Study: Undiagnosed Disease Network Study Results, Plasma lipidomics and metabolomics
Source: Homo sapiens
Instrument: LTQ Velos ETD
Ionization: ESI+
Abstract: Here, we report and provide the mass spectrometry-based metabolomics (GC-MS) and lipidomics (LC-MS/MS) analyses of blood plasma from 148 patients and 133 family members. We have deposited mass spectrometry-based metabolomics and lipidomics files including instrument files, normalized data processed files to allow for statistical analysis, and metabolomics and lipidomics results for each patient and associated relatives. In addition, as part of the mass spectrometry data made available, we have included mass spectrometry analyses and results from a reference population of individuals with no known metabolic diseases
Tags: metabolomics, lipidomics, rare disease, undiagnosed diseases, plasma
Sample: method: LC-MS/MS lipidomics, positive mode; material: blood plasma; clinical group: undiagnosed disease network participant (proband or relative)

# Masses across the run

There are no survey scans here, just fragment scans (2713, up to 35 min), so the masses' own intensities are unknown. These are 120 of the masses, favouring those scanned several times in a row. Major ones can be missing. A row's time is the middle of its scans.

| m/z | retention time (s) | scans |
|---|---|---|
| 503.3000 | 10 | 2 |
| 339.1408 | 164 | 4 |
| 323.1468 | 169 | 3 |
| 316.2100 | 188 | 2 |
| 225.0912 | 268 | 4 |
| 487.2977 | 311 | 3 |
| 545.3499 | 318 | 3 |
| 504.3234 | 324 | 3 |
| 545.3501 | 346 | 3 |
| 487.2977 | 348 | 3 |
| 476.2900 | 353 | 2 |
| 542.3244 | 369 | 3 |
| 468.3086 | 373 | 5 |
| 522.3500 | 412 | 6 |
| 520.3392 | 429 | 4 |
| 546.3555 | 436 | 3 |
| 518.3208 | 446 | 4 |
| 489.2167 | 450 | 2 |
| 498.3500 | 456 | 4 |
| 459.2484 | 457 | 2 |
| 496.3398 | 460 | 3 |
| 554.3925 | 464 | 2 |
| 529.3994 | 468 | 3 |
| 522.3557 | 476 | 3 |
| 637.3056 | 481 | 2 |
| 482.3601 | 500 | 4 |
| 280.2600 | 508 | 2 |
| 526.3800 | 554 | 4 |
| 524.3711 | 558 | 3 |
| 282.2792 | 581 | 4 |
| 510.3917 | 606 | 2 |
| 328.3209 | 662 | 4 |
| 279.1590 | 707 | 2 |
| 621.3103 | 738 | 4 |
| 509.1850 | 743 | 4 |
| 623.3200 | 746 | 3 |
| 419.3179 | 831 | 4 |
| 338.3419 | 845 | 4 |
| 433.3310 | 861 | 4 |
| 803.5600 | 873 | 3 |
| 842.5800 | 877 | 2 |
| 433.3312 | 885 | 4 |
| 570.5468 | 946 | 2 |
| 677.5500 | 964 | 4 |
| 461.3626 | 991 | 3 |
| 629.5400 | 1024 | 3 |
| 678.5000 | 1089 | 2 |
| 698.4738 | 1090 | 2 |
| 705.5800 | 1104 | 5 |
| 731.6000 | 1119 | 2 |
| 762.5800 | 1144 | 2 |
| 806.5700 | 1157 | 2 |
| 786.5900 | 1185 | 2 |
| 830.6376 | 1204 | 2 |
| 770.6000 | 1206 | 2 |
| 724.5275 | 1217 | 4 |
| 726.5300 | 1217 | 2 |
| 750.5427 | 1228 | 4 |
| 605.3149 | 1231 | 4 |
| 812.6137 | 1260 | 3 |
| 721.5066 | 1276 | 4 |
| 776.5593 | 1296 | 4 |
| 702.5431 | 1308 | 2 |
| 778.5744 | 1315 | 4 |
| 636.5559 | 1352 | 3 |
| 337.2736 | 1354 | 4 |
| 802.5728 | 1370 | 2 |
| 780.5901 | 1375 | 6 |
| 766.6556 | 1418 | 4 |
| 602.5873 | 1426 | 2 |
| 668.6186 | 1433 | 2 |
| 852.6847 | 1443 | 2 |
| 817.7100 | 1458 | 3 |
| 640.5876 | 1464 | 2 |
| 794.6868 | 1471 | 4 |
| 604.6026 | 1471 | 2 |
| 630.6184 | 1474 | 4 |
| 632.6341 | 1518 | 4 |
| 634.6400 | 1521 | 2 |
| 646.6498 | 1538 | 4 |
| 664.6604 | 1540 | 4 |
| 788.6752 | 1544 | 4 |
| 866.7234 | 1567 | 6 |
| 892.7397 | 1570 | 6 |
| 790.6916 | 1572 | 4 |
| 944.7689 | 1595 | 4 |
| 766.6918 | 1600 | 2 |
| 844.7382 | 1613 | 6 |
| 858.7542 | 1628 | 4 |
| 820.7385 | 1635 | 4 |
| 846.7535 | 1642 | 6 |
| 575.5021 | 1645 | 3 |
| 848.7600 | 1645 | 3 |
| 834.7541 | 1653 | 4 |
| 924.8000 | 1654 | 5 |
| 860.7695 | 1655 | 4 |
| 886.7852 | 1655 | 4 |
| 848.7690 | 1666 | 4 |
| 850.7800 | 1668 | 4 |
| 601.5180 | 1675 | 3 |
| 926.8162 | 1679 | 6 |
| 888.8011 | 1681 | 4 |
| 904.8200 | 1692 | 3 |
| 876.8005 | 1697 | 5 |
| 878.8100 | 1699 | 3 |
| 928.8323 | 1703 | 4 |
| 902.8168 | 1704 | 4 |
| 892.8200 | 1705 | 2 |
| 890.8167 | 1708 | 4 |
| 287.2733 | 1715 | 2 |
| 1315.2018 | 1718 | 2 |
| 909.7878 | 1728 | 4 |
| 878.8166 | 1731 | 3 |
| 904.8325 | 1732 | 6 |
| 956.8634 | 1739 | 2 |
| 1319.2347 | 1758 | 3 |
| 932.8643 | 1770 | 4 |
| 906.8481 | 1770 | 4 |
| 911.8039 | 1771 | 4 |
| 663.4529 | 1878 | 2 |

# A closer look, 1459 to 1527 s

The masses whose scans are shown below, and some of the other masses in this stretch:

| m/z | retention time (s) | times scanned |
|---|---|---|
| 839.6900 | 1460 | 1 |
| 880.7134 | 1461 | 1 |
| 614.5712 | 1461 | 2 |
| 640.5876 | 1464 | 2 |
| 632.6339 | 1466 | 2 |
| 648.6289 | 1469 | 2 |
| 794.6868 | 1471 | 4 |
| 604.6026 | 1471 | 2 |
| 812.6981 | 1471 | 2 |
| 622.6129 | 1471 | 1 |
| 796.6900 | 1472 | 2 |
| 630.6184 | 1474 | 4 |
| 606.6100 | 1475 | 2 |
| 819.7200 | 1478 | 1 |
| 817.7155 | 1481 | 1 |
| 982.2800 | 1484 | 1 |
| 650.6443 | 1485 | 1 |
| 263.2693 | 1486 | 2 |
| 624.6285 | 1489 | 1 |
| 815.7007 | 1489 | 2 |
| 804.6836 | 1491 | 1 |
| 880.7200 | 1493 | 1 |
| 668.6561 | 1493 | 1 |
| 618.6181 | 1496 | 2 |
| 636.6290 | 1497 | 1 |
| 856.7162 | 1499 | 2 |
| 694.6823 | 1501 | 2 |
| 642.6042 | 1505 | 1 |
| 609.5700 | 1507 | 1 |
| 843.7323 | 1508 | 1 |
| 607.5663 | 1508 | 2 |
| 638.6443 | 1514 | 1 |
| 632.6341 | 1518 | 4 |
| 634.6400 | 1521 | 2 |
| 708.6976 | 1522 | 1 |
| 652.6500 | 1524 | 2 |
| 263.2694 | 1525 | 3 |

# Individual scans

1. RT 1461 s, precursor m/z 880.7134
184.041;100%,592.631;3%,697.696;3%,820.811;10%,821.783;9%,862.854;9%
Best ion formula, uncertain: C52H99NO7P+. This scan alone may not settle the call. Some main peaks are unassigned, so the spectrum may be mixed.

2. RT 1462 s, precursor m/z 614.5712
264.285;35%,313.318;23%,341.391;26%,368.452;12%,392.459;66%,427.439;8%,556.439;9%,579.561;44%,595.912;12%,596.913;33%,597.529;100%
Best ion formula, uncertain: C37H76NO5+. This scan alone may not settle the call.

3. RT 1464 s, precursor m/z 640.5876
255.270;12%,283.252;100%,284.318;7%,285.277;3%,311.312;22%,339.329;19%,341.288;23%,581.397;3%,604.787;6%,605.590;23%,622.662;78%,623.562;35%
Precursor loses NH3 to 623.562. Best ion formula, uncertain: C39H78NO5+.

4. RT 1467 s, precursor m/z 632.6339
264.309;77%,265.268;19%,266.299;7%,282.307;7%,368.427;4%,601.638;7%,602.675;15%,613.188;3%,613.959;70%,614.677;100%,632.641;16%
Reads as inorganic or metal-containing ion. This scan alone may not settle the call.

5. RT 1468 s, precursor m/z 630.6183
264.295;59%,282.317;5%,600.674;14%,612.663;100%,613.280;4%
Composition C42H80NO2+; not identified further. This scan alone may not settle the call. Some main peaks are unassigned, so the spectrum may be mixed.

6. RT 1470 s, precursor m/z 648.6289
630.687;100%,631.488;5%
Composition C42H82NO3+; not identified further. This scan alone may not settle the call. Some main peaks are unassigned, so the spectrum may be mixed.

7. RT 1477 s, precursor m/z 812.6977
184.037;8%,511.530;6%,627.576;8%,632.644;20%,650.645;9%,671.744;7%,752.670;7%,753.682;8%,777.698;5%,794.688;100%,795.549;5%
Precursor loses H2O to 794.688. A weak lead: HexCer 42:1;O2, C48H93NO8, [M+H]+. This scan alone may not settle the call.

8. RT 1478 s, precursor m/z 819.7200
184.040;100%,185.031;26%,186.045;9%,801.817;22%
Best ion formula, uncertain: C47H98N2O6P+. The selected precursor is its M+2 isotope peak.

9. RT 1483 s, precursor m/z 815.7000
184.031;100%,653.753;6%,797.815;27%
Probably SM 42:1;O2, C47H95N2O6P, as [M+H]+.

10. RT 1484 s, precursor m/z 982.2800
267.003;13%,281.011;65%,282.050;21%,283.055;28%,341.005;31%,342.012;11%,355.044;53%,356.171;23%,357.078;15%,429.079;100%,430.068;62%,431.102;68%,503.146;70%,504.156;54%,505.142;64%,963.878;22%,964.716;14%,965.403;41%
Best ion formula, uncertain: C43H52NO25+. This scan alone may not settle the call.

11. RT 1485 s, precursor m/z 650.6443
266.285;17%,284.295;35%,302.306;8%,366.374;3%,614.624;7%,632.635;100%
Precursor loses H2O to 632.635. Peaks explained: 632.635 C42H82NO2+, 302.306 C18H40NO2+, 284.295 C18H38NO+, 266.285 C18H36N+. A weak lead: Cer 42:1;O2, C42H83NO3, [M+H]+.

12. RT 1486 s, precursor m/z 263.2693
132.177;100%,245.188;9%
Best ion formula, uncertain: C14H35N2O2+. This scan alone may not settle the call. Some main peaks are unassigned, so the spectrum may be mixed.

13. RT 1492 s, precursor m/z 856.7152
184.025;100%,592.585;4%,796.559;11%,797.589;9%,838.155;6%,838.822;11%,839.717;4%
Best ion formula, uncertain: C50H99NO7P+. This scan alone may not settle the call.

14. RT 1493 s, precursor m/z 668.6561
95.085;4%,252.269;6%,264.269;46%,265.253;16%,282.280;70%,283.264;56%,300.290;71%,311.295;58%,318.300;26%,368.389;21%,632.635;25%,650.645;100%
Precursor loses H2O to 650.645, 2 H2O to 632.635. Fragments: 650.645 C42H84NO3+, 311.295 C20H39O2+, 300.290 C18H38NO2+, 282.280 C18H36NO+. Probably Cer 42:0;O3, C42H85NO4, as [M+H]+.

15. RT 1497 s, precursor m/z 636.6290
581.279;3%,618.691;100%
Reads as inorganic or metal-containing ion.

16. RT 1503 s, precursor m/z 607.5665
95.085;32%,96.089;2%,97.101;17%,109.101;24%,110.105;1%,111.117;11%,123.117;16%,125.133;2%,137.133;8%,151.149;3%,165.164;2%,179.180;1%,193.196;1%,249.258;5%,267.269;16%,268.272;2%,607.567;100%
Assigned product ions: 109.101 C8H13+, 95.085 C7H11+. Composition C39H75O4+; not identified further. Class: Glycerolipids.

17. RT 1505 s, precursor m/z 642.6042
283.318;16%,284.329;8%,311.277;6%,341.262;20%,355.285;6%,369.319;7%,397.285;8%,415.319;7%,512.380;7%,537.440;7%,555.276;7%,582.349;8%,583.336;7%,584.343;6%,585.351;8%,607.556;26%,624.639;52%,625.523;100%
Best ion formula, uncertain: C39H80NO5+. This scan alone may not settle the call.

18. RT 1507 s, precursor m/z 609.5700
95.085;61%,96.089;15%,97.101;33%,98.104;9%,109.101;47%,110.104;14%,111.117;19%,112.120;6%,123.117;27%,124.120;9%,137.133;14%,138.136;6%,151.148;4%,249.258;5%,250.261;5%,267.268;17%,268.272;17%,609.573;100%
Fragments with one fitting formula: 123.117 C9H15+, 111.117 C8H15+, 109.101 C8H13+, 97.101 C7H13+, 95.085 C7H11+. Formula candidates: C41H73N2O+ 0.14.

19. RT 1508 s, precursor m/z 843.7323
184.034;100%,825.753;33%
Composition C49H100N2O6P+; not identified further. This scan alone may not settle the call. Some main peaks are unassigned, so the spectrum may be mixed.

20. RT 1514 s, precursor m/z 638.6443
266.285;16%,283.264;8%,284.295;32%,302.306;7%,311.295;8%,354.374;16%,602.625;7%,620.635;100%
Precursor loses H2O to 620.635. Peaks explained: 620.635 C41H82NO2+, 354.374 C23H48NO+, 311.295 C20H39O2+, 284.295 C18H38NO+, 283.264 C18H35O2+, 266.285 C18H36N+. Probably Cer 41:0;O2, C41H83NO3, as [M+H]+.

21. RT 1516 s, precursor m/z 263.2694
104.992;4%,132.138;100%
Best ion formula, uncertain: C14H35N2O2+.

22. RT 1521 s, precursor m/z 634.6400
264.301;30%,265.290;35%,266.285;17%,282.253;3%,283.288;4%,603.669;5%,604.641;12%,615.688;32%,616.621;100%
Composition C42H82NO2+; not identified further. The selected precursor is its M+2 isotope peak.

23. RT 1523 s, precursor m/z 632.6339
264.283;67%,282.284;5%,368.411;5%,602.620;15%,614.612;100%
Composition C42H82NO2+; not identified further. This scan alone may not settle the call. Some main peaks are unassigned, so the spectrum may be mixed.

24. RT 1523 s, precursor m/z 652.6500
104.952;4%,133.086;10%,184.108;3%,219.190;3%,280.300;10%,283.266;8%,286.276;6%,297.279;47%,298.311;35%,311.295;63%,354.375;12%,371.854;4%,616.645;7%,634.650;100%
Best ion formula, uncertain: C42H84NO3+. The selected precursor is its M+2 isotope peak.

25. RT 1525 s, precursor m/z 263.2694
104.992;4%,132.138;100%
Best ion formula, uncertain: C14H35N2O2+.

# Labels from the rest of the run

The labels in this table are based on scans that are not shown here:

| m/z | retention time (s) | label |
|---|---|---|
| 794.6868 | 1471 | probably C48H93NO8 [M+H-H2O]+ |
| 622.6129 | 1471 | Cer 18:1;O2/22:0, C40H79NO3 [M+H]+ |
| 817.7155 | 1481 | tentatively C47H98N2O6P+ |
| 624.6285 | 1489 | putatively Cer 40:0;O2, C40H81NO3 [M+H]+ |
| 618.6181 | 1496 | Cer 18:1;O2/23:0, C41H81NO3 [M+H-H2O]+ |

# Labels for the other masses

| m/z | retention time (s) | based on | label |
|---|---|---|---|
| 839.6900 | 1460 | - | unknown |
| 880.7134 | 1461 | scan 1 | tentatively C52H99NO7P+ (the spectrum may be mixed) |
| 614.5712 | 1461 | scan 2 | tentatively C37H76NO5+ |
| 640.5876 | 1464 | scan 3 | tentatively C39H78NO5+ |
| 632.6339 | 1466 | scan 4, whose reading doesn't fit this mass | unknown |
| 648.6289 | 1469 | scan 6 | probably C42H82NO3+ (the spectrum may be mixed) |
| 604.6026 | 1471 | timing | probably [M+H-H2O]+ of the molecule that gives 622.6129 (Cer 18:1;O2/22:0) |
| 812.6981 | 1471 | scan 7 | tentatively HexCer 42:1;O2, C48H93NO8 [M+H]+ |
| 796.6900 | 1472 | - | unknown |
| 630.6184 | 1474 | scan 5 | probably C42H80NO2+ (the spectrum may be mixed) |
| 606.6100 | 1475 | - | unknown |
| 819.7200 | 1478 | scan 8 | perhaps an isotope peak of C47H98N2O6P+ |
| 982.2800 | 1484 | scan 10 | tentatively C43H52NO25+ |
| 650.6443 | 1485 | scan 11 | tentatively Cer 42:1;O2, C42H83NO3 [M+H]+ |
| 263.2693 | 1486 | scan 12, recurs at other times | tentatively C14H35N2O2+ (the spectrum may be mixed) (perhaps background, or a peak's tail) |
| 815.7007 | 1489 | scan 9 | likely SM 42:1;O2, C47H95N2O6P [M+H]+ |
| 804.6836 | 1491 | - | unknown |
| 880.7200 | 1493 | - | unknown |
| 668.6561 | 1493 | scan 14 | likely Cer 42:0;O3, C42H85NO4 [M+H]+ |
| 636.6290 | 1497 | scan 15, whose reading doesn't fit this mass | unknown |
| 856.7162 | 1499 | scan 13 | tentatively C50H99NO7P+ |
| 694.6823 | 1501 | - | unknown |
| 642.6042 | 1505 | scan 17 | tentatively C39H80NO5+ |
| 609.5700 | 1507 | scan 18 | unknown |
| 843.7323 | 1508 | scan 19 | probably C49H100N2O6P+ (the spectrum may be mixed) |
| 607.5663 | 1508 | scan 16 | C39H75O4+ |
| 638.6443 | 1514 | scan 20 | likely Cer 41:0;O2, C41H83NO3 [M+H]+ |
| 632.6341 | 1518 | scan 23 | probably C42H82NO2+ (the spectrum may be mixed) |
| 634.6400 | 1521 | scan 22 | perhaps an isotope peak of C42H82NO2+ |
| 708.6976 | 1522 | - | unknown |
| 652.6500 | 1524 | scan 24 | perhaps an isotope peak of C42H84NO3+ |
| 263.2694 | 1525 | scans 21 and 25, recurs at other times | tentatively C14H35N2O2+ (perhaps background, or a peak's tail) |

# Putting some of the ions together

- At 1471 s, 2 masses probably come from one molecule, Cer 18:1;O2/22:0 (C40H79NO3): 622.6129 [M+H]+ and 604.6026 [M+H-H2O]+.